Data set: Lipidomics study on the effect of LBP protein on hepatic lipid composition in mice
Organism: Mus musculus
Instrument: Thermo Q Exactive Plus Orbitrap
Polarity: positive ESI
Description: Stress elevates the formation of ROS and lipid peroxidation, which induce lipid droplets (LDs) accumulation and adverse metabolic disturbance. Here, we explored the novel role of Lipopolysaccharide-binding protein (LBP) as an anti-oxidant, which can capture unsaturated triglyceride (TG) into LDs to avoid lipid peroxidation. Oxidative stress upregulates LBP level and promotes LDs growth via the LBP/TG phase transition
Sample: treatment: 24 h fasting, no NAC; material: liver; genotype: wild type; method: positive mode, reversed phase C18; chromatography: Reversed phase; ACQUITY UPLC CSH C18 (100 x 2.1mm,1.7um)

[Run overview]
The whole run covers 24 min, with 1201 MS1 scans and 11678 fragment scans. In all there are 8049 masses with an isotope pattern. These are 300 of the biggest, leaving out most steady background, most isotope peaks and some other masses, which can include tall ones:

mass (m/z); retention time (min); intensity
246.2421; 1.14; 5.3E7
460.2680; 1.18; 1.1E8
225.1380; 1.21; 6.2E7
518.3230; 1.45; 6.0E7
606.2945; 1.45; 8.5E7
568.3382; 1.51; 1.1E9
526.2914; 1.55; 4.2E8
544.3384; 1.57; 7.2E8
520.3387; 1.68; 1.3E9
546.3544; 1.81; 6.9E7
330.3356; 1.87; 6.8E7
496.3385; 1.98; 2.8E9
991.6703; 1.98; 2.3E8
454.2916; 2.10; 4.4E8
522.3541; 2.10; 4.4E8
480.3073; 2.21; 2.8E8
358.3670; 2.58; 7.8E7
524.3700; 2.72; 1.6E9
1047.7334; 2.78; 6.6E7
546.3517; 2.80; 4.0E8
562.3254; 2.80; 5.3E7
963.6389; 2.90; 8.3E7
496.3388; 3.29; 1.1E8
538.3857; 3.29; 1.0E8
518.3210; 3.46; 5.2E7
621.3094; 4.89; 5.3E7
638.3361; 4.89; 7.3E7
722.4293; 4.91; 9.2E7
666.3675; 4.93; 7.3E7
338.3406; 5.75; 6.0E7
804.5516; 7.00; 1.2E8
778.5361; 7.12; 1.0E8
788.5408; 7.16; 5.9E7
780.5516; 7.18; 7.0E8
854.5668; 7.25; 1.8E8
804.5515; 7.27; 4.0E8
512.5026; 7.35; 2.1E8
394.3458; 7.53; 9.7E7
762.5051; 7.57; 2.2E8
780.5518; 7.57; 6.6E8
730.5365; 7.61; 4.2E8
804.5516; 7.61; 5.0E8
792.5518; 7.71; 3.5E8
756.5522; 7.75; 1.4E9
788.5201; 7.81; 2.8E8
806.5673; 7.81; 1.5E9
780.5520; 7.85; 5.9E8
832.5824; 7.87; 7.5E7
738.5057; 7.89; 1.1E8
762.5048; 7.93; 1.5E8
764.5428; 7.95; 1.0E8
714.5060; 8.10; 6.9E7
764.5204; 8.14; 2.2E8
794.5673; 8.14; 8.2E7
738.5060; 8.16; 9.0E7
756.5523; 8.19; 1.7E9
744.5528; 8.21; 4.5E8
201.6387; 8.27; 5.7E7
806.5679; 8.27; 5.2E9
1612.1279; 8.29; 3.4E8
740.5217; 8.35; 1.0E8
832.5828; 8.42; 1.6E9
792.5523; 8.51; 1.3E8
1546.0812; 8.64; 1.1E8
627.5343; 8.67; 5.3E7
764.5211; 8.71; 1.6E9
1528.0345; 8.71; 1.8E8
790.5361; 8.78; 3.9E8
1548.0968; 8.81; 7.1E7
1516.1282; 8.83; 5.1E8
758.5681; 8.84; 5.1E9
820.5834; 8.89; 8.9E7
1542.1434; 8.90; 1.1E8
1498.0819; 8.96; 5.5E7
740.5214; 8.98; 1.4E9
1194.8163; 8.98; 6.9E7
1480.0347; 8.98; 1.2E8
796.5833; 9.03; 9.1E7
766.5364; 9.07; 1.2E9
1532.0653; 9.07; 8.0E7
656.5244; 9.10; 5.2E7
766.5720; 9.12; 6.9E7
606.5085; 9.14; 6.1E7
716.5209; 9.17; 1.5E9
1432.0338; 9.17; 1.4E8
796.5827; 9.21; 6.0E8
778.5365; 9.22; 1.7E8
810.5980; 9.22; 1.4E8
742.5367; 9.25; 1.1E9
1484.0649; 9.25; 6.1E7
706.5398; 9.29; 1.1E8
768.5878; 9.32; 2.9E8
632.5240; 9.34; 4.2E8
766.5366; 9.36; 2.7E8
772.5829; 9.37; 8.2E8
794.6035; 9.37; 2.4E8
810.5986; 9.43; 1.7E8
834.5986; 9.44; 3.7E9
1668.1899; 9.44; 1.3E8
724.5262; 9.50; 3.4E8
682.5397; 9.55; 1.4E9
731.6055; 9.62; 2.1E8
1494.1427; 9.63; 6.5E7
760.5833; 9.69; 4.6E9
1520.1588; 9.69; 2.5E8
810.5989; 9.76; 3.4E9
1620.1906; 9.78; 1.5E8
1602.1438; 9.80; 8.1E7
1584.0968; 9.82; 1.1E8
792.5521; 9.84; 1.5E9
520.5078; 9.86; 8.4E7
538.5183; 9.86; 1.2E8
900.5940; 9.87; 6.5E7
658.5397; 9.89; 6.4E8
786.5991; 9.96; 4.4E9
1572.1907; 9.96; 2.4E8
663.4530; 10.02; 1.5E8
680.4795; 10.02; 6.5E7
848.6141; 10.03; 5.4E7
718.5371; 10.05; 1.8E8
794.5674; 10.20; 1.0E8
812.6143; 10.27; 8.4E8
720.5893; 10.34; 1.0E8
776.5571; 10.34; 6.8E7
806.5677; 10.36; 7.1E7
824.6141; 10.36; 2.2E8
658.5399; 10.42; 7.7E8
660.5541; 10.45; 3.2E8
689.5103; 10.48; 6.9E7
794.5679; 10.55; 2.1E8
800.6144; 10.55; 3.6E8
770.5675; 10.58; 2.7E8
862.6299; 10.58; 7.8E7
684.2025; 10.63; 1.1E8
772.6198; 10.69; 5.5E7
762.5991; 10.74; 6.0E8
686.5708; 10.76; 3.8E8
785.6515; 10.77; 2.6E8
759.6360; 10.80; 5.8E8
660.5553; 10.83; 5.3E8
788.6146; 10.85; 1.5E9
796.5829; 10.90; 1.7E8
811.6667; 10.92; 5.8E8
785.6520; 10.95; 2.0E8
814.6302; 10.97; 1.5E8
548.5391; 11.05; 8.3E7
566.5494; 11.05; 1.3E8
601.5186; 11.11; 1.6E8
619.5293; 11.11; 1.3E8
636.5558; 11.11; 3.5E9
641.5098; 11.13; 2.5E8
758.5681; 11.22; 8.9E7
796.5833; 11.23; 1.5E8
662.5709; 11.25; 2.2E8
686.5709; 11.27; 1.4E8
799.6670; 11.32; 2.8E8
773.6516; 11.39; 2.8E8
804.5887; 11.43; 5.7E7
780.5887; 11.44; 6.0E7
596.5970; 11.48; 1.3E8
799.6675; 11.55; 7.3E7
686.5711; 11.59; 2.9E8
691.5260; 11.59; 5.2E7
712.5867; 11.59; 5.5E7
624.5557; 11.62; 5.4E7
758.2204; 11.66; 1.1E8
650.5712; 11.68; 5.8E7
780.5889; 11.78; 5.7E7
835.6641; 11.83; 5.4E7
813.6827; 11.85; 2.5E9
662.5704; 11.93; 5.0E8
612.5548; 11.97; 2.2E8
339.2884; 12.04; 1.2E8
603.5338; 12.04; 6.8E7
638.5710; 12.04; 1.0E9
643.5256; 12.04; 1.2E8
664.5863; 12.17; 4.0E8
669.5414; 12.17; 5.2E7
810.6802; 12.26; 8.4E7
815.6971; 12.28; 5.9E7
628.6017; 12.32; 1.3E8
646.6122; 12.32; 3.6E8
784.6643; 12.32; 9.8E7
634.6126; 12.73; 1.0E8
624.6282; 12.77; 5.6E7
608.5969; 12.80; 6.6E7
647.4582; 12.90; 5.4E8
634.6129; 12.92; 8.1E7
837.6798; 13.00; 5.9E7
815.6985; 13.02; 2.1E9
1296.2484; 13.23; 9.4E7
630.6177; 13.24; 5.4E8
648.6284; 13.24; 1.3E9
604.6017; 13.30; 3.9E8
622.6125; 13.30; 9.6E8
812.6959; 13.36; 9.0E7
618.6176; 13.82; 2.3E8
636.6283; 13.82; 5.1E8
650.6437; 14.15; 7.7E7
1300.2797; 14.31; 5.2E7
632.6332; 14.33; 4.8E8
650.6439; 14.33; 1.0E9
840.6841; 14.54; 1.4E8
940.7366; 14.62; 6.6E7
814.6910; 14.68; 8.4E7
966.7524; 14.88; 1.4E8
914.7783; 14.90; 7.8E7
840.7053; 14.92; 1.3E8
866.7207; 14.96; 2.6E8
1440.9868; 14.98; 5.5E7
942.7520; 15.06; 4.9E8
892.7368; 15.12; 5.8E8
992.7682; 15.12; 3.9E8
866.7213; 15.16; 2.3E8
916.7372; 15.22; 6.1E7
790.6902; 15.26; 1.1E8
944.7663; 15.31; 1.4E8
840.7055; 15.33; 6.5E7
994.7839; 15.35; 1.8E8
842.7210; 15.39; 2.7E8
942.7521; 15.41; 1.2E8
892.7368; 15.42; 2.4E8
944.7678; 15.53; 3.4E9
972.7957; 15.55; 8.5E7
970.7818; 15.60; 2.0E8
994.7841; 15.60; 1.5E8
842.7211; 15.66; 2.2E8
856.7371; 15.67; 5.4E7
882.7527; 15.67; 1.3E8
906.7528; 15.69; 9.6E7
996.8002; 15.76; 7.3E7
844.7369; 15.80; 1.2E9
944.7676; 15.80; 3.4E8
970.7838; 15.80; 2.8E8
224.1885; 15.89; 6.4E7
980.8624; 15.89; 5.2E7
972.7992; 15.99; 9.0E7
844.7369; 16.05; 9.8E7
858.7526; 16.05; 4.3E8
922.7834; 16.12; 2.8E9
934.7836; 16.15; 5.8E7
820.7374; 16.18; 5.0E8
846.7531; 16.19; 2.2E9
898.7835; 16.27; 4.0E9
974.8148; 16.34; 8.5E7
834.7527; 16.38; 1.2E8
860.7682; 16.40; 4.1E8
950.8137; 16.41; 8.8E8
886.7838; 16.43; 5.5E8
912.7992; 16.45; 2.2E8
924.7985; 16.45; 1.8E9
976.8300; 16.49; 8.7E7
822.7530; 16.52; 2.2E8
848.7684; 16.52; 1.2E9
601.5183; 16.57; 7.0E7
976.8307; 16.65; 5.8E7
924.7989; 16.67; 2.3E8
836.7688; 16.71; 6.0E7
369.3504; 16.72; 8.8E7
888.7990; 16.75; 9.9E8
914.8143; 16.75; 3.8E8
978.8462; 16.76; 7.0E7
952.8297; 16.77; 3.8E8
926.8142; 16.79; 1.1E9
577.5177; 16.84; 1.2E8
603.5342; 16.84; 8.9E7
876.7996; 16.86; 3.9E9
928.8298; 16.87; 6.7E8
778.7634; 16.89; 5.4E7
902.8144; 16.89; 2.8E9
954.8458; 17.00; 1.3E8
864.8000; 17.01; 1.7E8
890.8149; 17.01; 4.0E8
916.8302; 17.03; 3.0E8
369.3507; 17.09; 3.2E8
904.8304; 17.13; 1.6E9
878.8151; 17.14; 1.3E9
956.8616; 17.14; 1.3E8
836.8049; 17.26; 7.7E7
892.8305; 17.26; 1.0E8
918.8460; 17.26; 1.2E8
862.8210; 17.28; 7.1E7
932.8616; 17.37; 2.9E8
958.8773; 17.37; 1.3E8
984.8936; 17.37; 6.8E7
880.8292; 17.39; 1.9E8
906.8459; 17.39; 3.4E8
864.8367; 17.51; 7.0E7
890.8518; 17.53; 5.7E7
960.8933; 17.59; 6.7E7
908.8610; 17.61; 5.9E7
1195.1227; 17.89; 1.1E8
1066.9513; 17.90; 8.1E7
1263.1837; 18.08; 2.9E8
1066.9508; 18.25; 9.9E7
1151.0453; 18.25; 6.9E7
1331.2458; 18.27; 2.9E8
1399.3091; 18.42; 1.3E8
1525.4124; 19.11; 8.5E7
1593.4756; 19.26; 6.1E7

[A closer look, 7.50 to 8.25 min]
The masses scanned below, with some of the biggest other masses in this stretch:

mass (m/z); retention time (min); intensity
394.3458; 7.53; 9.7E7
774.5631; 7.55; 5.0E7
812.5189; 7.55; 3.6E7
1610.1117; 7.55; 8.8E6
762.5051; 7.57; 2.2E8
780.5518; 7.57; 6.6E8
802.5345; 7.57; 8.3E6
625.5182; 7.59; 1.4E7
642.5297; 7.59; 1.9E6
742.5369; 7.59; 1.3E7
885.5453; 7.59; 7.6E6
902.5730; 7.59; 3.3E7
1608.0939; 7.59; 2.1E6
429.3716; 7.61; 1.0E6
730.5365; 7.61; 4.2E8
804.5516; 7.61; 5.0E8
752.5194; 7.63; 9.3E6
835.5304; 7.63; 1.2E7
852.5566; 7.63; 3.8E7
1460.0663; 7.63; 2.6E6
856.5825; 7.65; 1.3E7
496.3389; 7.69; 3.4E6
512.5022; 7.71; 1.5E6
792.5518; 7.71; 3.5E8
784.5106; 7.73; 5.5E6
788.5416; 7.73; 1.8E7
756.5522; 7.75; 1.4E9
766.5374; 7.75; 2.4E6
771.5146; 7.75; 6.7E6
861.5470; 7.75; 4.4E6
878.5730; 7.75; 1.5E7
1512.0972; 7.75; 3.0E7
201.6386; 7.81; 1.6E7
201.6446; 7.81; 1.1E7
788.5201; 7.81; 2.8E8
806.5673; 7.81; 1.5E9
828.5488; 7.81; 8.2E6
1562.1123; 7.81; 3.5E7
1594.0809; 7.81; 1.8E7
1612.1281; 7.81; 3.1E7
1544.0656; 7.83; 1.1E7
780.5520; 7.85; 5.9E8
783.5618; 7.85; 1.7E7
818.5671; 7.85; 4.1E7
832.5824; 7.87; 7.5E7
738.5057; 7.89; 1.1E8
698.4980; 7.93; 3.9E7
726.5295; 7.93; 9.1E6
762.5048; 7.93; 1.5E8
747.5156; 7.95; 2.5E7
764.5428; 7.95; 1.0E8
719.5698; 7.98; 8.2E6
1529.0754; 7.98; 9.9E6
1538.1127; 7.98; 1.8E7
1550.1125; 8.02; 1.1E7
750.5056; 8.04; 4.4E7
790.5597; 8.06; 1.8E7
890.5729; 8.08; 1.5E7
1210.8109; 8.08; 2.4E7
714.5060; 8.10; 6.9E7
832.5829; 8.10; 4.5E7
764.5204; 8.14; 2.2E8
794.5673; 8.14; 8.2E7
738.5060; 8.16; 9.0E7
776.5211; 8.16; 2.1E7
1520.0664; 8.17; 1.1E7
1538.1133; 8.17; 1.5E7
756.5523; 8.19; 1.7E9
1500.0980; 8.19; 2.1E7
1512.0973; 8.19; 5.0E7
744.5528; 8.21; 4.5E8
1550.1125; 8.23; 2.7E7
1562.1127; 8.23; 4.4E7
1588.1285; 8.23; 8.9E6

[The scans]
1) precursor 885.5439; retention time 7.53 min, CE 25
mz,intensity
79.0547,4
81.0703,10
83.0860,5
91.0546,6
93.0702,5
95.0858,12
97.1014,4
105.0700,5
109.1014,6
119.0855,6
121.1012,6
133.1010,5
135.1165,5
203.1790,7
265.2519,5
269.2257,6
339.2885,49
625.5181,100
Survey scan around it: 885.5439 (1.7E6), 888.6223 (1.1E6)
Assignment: Ion C47H82O13P+, likely [M+H]+ of C47H81O13P; structure open. (p = 0.96).
Assigned peaks:
- 79.0547: C6H7+
- 81.0703: C6H9+
- 83.0860: C6H11+
- 91.0546: C7H7+
- 93.0702: C7H9+
- 95.0858: C7H11+
- 97.1014: C7H13+
- 105.0700: C8H9+
- 109.1014: C8H13+
- 119.0855: C9H11+
- 121.1012: C9H13+
- 133.1010: C10H13+
- 135.1165: C10H15+
- 203.1790: C15H23+
- 265.2519: C18H33O+
- 269.2257: C20H29+
- 339.2885: C21H39O3+

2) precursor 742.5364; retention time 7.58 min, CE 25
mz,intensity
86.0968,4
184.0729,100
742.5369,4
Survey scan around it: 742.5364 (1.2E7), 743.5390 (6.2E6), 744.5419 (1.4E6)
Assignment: Ion C41H77NO8P+, likely [M+H]+ of C41H76NO8P; structure open. (p = 0.98). Class: Glycerophospholipids.
Assigned peaks:
- 184.0729: C5H15NO4P+
- 742.5369: C41H77NO8P+ precursor

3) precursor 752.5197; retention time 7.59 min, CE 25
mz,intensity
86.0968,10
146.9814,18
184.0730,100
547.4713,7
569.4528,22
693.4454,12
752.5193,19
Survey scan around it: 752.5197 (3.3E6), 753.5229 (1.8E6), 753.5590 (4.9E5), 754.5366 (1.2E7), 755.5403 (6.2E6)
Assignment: Composition C40H76NNaO8P+; not identified further. (p = 0.98). Class: Glycerophospholipids.
Assigned peaks:
- 86.0968: C5H12N+
- 146.9814: C2H5NaO4P+
- 693.4454: C37H67NaO8P+
- 752.5193: C40H76NNaO8P+ precursor

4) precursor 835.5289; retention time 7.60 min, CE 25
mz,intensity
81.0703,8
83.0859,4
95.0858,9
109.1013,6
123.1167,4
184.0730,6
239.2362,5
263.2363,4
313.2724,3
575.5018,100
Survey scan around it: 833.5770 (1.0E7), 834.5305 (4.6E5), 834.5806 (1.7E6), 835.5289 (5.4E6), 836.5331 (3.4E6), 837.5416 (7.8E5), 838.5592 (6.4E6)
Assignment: A weak lead: PI 34:2, C43H79O13P, [M+H]+. (p = 0.51).
Assigned peaks:
- 81.0703: C6H9+
- 95.0858: C7H11+
- 109.1013: C8H13+
- 263.2363: C18H31O+
- 575.5018: C37H67O4+

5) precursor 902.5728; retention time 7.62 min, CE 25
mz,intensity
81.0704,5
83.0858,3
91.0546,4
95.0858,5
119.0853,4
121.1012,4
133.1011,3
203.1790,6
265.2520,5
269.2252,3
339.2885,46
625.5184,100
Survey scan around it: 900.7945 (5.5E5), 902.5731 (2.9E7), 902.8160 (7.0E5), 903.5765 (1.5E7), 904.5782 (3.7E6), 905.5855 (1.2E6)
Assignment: Appears at about the same time as scan 1, and together they fit one molecule, C47H81O13P, as [M+H]+ there and [M+NH4]+ here. Lipid: PI 38:5 (C47H81O13P, [M+NH4]+).
Assigned peaks:
- 81.0704: C6H9+
- 95.0858: C7H11+
- 121.1012: C9H13+
- 203.1790: C15H23+
- 265.2520: C18H33O+
- 339.2885: C21H39O3+

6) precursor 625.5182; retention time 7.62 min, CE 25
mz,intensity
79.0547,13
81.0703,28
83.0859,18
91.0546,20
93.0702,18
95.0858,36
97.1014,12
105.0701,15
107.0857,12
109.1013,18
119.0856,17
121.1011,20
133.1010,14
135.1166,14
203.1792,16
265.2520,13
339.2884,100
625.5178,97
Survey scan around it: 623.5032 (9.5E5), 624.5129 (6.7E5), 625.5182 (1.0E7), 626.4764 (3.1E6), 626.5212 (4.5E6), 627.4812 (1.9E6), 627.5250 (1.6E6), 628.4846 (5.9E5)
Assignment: Composition C41H69O4+; not identified further. (p = 0.98). Class: Glycerolipids.
Assigned peaks:
- 79.0547: C6H7+
- 81.0703: C6H9+
- 83.0859: C6H11+
- 91.0546: C7H7+
- 93.0702: C7H9+
- 95.0858: C7H11+
- 97.1014: C7H13+
- 105.0701: C8H9+
- 107.0857: C8H11+
- 109.1013: C8H13+
- 119.0856: C9H11+
- 121.1011: C9H13+
- 133.1010: C10H13+
- 135.1166: C10H15+
- 203.1792: C15H23+
- 265.2520: C18H33O+
- 339.2884: C21H39O3+
- 625.5178: C41H69O4+ precursor

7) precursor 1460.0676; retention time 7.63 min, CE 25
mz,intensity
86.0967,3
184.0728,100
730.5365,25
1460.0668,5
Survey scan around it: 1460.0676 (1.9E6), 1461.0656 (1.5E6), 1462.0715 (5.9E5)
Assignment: Appears at about the same time as scan 3, and together they fit one molecule, C40H76NO8P, as [M+Na]+ there and [2M+H]+ here. Lipid PC 32:2 (C40H76NO8P, [2M+H]+); chains and positions are not fixed. This ion alone may not settle the call. (p = 0.91).
Assigned peaks:
- 184.0728: C5H15NO4P+
- 1460.0668: C80H153N2O16P2+ precursor

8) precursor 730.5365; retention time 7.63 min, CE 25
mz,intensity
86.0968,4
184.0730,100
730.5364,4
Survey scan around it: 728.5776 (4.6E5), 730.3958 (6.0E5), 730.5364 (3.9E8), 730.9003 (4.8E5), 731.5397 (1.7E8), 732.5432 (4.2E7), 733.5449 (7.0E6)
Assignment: Elutes with scan 7, and together they fit one molecule, C40H76NO8P, as [2M+H]+ there and [M+H]+ here. The ion is then C40H77NO8P+.
Assigned peaks:
- 184.0730: C5H15NO4P+
- 730.5364: C40H77NO8P+ precursor

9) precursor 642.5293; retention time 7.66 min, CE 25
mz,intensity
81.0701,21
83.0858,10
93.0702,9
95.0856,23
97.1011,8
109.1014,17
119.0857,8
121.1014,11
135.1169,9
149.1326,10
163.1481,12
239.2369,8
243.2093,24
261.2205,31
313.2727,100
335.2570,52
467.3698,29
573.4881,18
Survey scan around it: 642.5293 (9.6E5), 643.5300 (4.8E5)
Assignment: Low-mass fragments fit 163.1481 C12H19+, 149.1326 C11H17+, 135.1169 C10H15+, 121.1014 C9H13+, 119.0857 C9H11+, 109.1014 C8H13+, 97.1011 C7H13+, 95.0856 C7H11+, 93.0702 C7H9+, 83.0858 C6H11+, 81.0701 C6H9+.

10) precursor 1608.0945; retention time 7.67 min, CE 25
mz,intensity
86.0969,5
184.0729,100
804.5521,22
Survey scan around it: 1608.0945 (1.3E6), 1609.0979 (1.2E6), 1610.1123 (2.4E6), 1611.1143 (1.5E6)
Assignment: Lipid PC 38:7 (C46H78NO8P, [2M+H]+); chains and positions are not fixed. This ion alone may not settle the call. (p = 0.90).
Assigned peaks:
- 86.0969: C5H12N+
- 184.0729: C5H15NO4P+

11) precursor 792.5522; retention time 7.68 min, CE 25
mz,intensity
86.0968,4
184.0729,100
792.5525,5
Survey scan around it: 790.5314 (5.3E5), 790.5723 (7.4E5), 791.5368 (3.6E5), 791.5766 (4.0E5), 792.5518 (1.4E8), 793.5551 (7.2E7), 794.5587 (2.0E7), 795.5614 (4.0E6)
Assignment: Tentative composition C45H79NO8P+.
Assigned peaks:
- 184.0729: C5H15NO4P+
- 792.5525: C45H79NO8P+ precursor

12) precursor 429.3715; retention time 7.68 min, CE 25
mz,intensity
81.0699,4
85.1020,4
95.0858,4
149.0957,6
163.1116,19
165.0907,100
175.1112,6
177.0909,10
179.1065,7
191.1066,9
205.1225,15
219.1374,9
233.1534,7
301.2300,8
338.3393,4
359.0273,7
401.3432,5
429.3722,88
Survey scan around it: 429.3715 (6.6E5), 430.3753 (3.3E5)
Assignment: Composition C29H49O2+; not identified further. (p = 0.98). Class: Prenol lipids.
Assigned peaks:
- 81.0699: C6H9+
- 85.1020: C6H13+
- 95.0858: C7H11+
- 149.0957: C10H13O+
- 163.1116: C11H15O+
- 165.0907: C10H13O2+
- 175.1112: C12H15O+
- 177.0909: C11H13O2+
- 179.1065: C11H15O2+
- 191.1066: C12H15O2+
- 205.1225: C13H17O2+
- 219.1374: C14H19O2+
- 233.1534: C15H21O2+
- 401.3432: C27H45O2+
- 429.3722: C29H49O2+ precursor

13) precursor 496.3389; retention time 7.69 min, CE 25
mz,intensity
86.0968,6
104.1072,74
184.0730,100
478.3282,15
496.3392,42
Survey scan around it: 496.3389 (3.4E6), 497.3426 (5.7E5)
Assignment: Level 3: LPC 16:0 | C24H50NO7P | [M+H]+.
Assigned peaks:
- 86.0968: C5H12N+
- 104.1072: C5H14NO+
- 184.0730: C5H15NO4P+
- 478.3282: C24H49NO6P+
- 496.3392: C24H51NO7P+ precursor

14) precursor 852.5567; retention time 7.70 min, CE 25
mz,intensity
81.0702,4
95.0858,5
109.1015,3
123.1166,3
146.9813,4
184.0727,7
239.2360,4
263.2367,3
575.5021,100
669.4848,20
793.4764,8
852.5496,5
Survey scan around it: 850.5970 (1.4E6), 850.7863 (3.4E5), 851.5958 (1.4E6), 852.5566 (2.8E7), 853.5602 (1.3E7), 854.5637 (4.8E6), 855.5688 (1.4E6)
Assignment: Appears at about the same time as scan 4, and the two masses fit one molecule, C43H79O13P, as [M+H]+ there and [M+NH4]+ here. So this ion is probably C43H83NO13P+.
Assigned peaks:
- 81.0702: C6H9+
- 95.0858: C7H11+
- 184.0727: C5H15NO4P+
- 575.5021: C37H67O4+
- 669.4848: C38H70O7P+

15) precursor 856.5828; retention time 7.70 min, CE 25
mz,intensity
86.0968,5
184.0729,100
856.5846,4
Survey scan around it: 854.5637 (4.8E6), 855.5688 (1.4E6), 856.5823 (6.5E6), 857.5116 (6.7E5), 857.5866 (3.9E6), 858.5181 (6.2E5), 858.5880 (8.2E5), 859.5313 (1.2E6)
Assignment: Lipid PC 42:9 (C50H82NO8P, [M+H]+); chains and positions are not fixed. (p = 0.97).
Assigned peaks:
- 86.0968: C5H12N+
- 184.0729: C5H15NO4P+
- 856.5846: C50H83NO8P+ precursor

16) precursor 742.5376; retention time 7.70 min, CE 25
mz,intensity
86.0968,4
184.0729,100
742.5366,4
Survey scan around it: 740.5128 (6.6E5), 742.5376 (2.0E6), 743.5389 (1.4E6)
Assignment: Ion C41H77NO8P+, likely [M+H]+ of C41H76NO8P; structure open. (p = 0.98). Class: Glycerophospholipids.
Assigned peaks:
- 184.0729: C5H15NO4P+
- 742.5366: C41H77NO8P+ precursor

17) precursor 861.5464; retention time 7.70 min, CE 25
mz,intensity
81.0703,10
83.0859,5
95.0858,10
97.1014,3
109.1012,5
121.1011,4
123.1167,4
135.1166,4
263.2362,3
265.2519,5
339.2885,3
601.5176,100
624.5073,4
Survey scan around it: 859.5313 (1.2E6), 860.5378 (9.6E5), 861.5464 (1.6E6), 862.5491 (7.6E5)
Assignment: Ion C45H82O13P+, likely [M+H]+ of C45H81O13P; structure open. (p = 0.98). Class: Glycerophospholipids.
Assigned peaks:
- 81.0703: C6H9+
- 83.0859: C6H11+
- 95.0858: C7H11+
- 109.1012: C8H13+
- 265.2519: C18H33O+
- 601.5176: C39H69O4+

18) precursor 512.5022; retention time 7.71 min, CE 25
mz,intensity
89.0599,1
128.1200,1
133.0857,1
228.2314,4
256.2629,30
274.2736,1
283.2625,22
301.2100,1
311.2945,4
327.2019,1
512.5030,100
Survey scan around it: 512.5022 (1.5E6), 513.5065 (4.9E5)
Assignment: Composition C32H66NO3+; not identified further. (p = 0.99).
Assigned peaks:
- 256.2629: C16H34NO+
- 274.2736: C16H36NO2+
- 283.2625: C18H35O2+
- 311.2945: C20H39O2+
- 512.5030: C32H66NO3+ precursor

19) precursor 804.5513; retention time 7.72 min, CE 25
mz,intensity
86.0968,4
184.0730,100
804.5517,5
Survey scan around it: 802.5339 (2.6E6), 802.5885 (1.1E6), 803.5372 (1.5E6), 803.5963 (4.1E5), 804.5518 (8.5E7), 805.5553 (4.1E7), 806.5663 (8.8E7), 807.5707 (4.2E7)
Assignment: Elutes with scan 10, and the two masses fit one molecule, C46H78NO8P, as [2M+H]+ there and [M+H]+ here. So this ion is probably C46H79NO8P+.
Assigned peaks:
- 86.0968: C5H12N+
- 184.0730: C5H15NO4P+
- 804.5517: C46H79NO8P+ precursor

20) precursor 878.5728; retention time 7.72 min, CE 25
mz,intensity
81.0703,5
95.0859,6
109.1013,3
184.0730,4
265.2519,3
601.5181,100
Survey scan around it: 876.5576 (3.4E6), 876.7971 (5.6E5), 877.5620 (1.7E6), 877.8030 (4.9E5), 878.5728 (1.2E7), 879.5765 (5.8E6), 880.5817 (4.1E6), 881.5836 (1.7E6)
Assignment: Elutes with scan 17, and the two masses fit one molecule, C45H81O13P, as [M+H]+ there and [M+NH4]+ here. phosphatidylinositol; PI 36:3; C45H81O13P; [M+NH4]+.
Assigned peaks:
- 81.0703: C6H9+
- 95.0859: C7H11+
- 601.5181: C39H69O4+

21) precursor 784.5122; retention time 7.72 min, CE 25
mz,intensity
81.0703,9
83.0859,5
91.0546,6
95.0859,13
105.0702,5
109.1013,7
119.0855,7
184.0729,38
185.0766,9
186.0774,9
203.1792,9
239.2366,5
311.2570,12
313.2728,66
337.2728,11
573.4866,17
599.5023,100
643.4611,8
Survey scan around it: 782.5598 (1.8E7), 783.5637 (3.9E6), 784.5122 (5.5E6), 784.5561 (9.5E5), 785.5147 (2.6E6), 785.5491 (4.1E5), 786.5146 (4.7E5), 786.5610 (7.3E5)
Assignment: Fragments are those of a phosphatidylserine. Mass fits PS 36:4, C42H74NO10P, as [M+H]+. Only the total of carbons and double bonds is known.
Assigned peaks:
- 81.0703: C6H9+
- 83.0859: C6H11+
- 91.0546: C7H7+
- 95.0859: C7H11+
- 105.0702: C8H9+
- 109.1013: C8H13+
- 119.0855: C9H11+
- 203.1792: C15H23+
- 239.2366: C16H31O+
- 337.2728: C21H37O3+
- 573.4866: C37H65O4+
- 599.5023: C39H67O4+

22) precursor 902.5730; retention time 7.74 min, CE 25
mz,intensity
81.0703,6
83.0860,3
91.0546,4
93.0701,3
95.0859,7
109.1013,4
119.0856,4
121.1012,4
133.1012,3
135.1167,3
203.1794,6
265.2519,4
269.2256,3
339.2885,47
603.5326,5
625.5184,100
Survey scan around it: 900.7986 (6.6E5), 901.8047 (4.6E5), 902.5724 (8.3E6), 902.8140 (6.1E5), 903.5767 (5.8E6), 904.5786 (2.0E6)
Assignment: This mass peaks at the same time as that of scan 1, and together they fit one molecule, C47H81O13P, as [M+H]+ there and [M+NH4]+ here. Level 3: PI 38:5 | C47H81O13P | [M+NH4]+.
Assigned peaks:
- 81.0703: C6H9+
- 95.0859: C7H11+
- 119.0856: C9H11+
- 121.1012: C9H13+
- 203.1794: C15H23+
- 265.2519: C18H33O+
- 339.2885: C21H39O3+

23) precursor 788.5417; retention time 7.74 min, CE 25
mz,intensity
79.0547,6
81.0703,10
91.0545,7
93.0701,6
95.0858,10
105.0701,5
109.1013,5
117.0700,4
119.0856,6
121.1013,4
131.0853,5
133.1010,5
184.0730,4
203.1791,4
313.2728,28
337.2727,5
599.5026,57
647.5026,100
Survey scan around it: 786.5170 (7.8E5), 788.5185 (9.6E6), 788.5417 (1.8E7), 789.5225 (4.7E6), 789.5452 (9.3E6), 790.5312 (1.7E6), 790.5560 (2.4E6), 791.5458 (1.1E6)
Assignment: Lipid: PG 36:4 (C42H75O10P, [M+NH4]+).
Assigned peaks:
- 79.0547: C6H7+
- 81.0703: C6H9+
- 91.0545: C7H7+
- 93.0701: C7H9+
- 95.0858: C7H11+
- 105.0701: C8H9+
- 109.1013: C8H13+
- 119.0856: C9H11+
- 121.1013: C9H13+
- 131.0853: C10H11+
- 133.1010: C10H13+
- 203.1791: C15H23+
- 313.2728: C19H37O3+
- 599.5026: C39H67O4+
- 647.5026: C36H72O7P+

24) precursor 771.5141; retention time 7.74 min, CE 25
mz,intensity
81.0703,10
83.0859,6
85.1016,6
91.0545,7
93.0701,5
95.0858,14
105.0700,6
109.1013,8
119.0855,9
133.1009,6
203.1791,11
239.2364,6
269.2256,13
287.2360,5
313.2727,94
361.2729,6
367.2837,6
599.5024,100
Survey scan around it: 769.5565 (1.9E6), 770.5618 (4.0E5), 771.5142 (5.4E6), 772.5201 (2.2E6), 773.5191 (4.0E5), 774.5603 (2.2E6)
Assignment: Comes out with scan 23, and together they fit one molecule, C42H75O10P, as [M+NH4]+ there and [M+H]+ here. The ion is then C42H76O10P+.
Assigned peaks:
- 81.0703: C6H9+
- 83.0859: C6H11+
- 85.1016: C6H13+
- 91.0545: C7H7+
- 93.0701: C7H9+
- 95.0858: C7H11+
- 105.0700: C8H9+
- 109.1013: C8H13+
- 119.0855: C9H11+
- 133.1009: C10H13+
- 203.1791: C15H23+
- 239.2364: C16H31O+
- 269.2256: C20H29+
- 361.2729: C23H37O3+
- 367.2837: C22H39O4+
- 599.5024: C39H67O4+

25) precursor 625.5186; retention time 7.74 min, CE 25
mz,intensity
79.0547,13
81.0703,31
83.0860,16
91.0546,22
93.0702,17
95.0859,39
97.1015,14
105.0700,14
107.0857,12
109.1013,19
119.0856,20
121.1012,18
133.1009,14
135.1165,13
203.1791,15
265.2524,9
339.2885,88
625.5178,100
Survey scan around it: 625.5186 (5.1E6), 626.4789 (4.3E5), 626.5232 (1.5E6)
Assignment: Composition C41H69O4+; not identified further. (p = 0.98). Class: Glycerolipids.
Assigned peaks:
- 79.0547: C6H7+
- 81.0703: C6H9+
- 83.0860: C6H11+
- 91.0546: C7H7+
- 93.0702: C7H9+
- 95.0859: C7H11+
- 97.1015: C7H13+
- 105.0700: C8H9+
- 107.0857: C8H11+
- 109.1013: C8H13+
- 119.0856: C9H11+
- 121.1012: C9H13+
- 133.1009: C10H13+
- 135.1165: C10H15+
- 203.1791: C15H23+
- 265.2524: C18H33O+
- 339.2885: C21H39O3+
- 625.5178: C41H69O4+ precursor

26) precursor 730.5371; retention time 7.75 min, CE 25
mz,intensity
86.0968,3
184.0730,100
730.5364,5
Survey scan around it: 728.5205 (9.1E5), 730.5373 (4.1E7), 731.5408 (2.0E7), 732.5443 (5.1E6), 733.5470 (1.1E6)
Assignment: Comes out with scan 7, and the two masses fit one molecule, C40H76NO8P, as [2M+H]+ there and [M+H]+ here. So this ion is probably C40H77NO8P+.
Assigned peaks:
- 184.0730: C5H15NO4P+
- 730.5364: C40H77NO8P+ precursor

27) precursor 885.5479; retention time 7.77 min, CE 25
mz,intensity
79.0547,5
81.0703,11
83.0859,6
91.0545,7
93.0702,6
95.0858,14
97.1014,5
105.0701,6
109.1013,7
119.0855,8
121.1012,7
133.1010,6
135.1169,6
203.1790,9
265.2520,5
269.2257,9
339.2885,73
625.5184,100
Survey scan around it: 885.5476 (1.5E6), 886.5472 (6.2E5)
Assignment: Comes out with scan 5, and the two masses fit one molecule, C47H81O13P, as [M+NH4]+ there and [M+H]+ here. The ion is then C47H82O13P+.
Assigned peaks:
- 79.0547: C6H7+
- 81.0703: C6H9+
- 83.0859: C6H11+
- 91.0545: C7H7+
- 93.0702: C7H9+
- 95.0858: C7H11+
- 97.1014: C7H13+
- 105.0701: C8H9+
- 109.1013: C8H13+
- 119.0855: C9H11+
- 121.1012: C9H13+
- 133.1010: C10H13+
- 135.1169: C10H15+
- 203.1790: C15H23+
- 265.2520: C18H33O+
- 269.2257: C20H29+
- 339.2885: C21H39O3+

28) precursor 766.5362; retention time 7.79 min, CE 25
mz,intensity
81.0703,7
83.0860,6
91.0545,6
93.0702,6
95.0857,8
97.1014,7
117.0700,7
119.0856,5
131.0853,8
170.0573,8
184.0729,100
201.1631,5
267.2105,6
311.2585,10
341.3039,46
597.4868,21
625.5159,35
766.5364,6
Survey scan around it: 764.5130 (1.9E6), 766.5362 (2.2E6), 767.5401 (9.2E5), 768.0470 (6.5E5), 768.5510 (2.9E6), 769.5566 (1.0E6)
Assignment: Composition C43H77NO8P+; not identified further. (p = 1.00). Class: Glycerophospholipids.
Assigned peaks:
- 81.0703: C6H9+
- 83.0860: C6H11+
- 91.0545: C7H7+
- 93.0702: C7H9+
- 95.0857: C7H11+
- 97.1014: C7H13+
- 117.0700: C9H9+
- 119.0856: C9H11+
- 131.0853: C10H11+
- 170.0573: C4H13NO4P+
- 184.0729: C5H15NO4P+
- 267.2105: C20H27+
- 311.2585: C19H35O3+
- 766.5364: C43H77NO8P+ precursor

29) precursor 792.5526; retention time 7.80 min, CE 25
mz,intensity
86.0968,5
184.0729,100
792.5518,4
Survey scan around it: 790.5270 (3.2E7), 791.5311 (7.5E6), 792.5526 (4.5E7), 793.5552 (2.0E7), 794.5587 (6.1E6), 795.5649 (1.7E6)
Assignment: Tentative composition C45H79NO8P+.
Assigned peaks:
- 86.0968: C5H12N+
- 184.0729: C5H15NO4P+
- 792.5518: C45H79NO8P+ precursor

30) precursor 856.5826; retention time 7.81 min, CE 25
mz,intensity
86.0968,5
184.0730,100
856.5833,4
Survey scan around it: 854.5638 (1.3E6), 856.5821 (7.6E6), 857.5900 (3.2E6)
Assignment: Lipid PC 42:9 (C50H82NO8P, [M+H]+); chains and positions are not fixed. (p = 0.97).
Assigned peaks:
- 86.0968: C5H12N+
- 184.0730: C5H15NO4P+
- 856.5833: C50H83NO8P+ precursor

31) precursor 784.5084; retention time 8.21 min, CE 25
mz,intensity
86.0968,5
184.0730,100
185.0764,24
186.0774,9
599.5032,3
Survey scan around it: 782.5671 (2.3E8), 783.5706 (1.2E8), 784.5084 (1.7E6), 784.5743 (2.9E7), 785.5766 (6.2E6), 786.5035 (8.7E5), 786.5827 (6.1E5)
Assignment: A weak lead: PC 34:5;O2, C42H74NO10P, [M+H]+. (p = 0.61) The spectrum may be mixed.
Assigned peaks:
- 86.0968: C5H12N+
- 184.0730: C5H15NO4P+

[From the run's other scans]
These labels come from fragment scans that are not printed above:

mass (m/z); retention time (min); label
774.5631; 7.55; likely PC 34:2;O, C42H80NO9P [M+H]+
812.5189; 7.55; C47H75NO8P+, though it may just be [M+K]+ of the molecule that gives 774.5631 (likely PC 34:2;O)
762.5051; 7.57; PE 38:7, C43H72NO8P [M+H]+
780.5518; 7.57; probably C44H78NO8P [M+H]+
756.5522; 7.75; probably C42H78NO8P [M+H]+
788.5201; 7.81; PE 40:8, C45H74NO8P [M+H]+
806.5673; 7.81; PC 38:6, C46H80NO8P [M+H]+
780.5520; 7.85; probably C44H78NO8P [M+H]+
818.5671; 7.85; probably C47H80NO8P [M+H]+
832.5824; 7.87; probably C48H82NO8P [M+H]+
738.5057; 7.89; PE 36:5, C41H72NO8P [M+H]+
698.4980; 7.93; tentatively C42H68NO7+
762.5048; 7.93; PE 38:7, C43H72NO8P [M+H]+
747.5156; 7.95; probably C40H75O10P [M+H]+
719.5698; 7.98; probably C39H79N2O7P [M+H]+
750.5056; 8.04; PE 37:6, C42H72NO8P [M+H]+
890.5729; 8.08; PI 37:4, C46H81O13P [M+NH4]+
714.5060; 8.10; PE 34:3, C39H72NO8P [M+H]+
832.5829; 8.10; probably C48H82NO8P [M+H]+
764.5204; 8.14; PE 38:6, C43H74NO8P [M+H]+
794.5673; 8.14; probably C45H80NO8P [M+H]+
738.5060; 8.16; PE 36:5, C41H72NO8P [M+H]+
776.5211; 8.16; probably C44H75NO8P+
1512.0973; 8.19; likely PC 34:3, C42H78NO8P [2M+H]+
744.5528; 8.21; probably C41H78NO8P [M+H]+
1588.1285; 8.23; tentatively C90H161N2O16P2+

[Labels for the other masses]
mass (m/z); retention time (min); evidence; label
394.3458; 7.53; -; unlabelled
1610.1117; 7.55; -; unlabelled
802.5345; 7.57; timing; probably [M+Na]+ of the molecule that gives 780.5518 (C44H78NO8P)
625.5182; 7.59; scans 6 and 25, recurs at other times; C41H69O4+ (perhaps background, or a peak's tail)
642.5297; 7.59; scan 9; unlabelled
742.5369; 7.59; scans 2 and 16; probably C41H76NO8P [M+H]+
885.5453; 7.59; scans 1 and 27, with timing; probably [M+H]+ of the molecule that gives 902.5730 (PI 38:5)
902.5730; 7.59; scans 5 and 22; PI 38:5, C47H81O13P [M+NH4]+
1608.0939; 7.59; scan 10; likely PC 38:7, C46H78NO8P [2M+H]+
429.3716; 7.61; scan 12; C29H49O2+
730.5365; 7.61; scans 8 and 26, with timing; probably [M+H]+ of the molecule that gives 1460.0663 (likely PC 32:2)
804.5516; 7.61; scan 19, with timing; probably [M+H]+ of the molecule that gives 1608.0939 (likely PC 38:7)
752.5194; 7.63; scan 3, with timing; probably [M+Na]+ of the molecule that gives 1460.0663 (likely PC 32:2)
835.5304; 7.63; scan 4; tentatively PI 34:2, C43H79O13P [M+H]+
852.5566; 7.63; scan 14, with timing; probably [M+NH4]+ of the molecule that gives 835.5304 (tentatively PI 34:2)
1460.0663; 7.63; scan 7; likely PC 32:2, C40H76NO8P [2M+H]+
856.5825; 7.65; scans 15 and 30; PC 42:9, C50H82NO8P [M+H]+
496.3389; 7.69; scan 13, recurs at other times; LPC 16:0, C24H50NO7P [M+H]+ (perhaps background, or a peak's tail)
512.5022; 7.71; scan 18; C32H66NO3+
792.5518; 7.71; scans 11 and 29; tentatively C45H79NO8P+
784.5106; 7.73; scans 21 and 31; PS 36:4, C42H74NO10P [M+H]+
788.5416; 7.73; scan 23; PG 36:4 or its isomer BMP, C42H75O10P [M+NH4]+
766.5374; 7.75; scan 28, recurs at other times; C43H77NO8P+ (perhaps background, or a peak's tail)
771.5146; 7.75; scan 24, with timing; probably [M+H]+ of the molecule that gives 788.5416 (PG 36:4 or its isomer BMP)
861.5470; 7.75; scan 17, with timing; probably [M+H]+ of the molecule that gives 878.5730 (PI 36:3)
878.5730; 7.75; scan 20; PI 36:3, C45H81O13P [M+NH4]+
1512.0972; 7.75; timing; probably [2M+H]+ of the molecule that gives 756.5522 (C42H78NO8P)
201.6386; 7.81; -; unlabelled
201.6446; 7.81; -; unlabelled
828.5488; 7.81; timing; probably [M+Na]+ of the molecule that gives 806.5673 (PC 38:6)
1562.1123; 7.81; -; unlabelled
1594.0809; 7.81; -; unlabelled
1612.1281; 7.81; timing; probably [2M+H]+ of the molecule that gives 806.5673 (PC 38:6)
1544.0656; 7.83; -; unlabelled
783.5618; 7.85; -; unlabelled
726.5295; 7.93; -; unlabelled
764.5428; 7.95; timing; probably [M+NH4]+ of the molecule that gives 747.5156 (C40H75O10P)
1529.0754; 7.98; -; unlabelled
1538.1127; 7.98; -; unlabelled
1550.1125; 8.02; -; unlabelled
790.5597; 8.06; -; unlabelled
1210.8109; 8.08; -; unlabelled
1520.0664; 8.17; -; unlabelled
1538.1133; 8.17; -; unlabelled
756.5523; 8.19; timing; probably [M+H]+ of the molecule that gives 1512.0973 (likely PC 34:3)
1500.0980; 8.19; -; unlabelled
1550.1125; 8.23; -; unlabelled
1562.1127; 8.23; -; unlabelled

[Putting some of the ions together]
- At 7.57 min, 2 masses probably come from one molecule, C44H78NO8P: 780.5518 [M+H]+ and 802.5345 [M+Na]+.
- At 7.59 min, 2 masses probably come from one molecule, PI 38:5 (C47H81O13P): 902.5730 [M+NH4]+ and 885.5453 [M+H]+.
- At 7.59 min, 2 masses probably come from one molecule, likely PC 38:7 (C46H78NO8P): 1608.0939 [2M+H]+ and 804.5516 [M+H]+.
- At 7.63 min, 3 masses probably come from one molecule, likely PC 32:2 (C40H76NO8P): 1460.0663 [2M+H]+, 730.5365 [M+H]+ and 752.5194 [M+Na]+.
- At 7.63 min, 2 masses probably come from one molecule, tentatively PI 34:2 (C43H79O13P): 835.5304 [M+H]+ and 852.5566 [M+NH4]+.
- At 7.73 min, 2 masses probably come from one molecule, PG 36:4 or its isomer BMP (C42H75O10P): 788.5416 [M+NH4]+ and 771.5146 [M+H]+.
- At 7.75 min, 2 masses probably come from one molecule, PI 36:3 (C45H81O13P): 878.5730 [M+NH4]+ and 861.5470 [M+H]+.
- At 7.75 min, 2 masses probably come from one molecule, C42H78NO8P: 756.5522 [M+H]+ and 1512.0972 [2M+H]+.
- At 7.81 min, 3 masses probably come from one molecule, PC 38:6 (C46H80NO8P): 806.5673 [M+H]+, 828.5488 [M+Na]+ and 1612.1281 [2M+H]+.
- At 7.95 min, 2 masses probably come from one molecule, C40H75O10P: 747.5156 [M+H]+ and 764.5428 [M+NH4]+.
- At 8.19 min, 2 masses probably come from one molecule, likely PC 34:3 (C42H78NO8P): 1512.0973 [2M+H]+ and 756.5523 [M+H]+.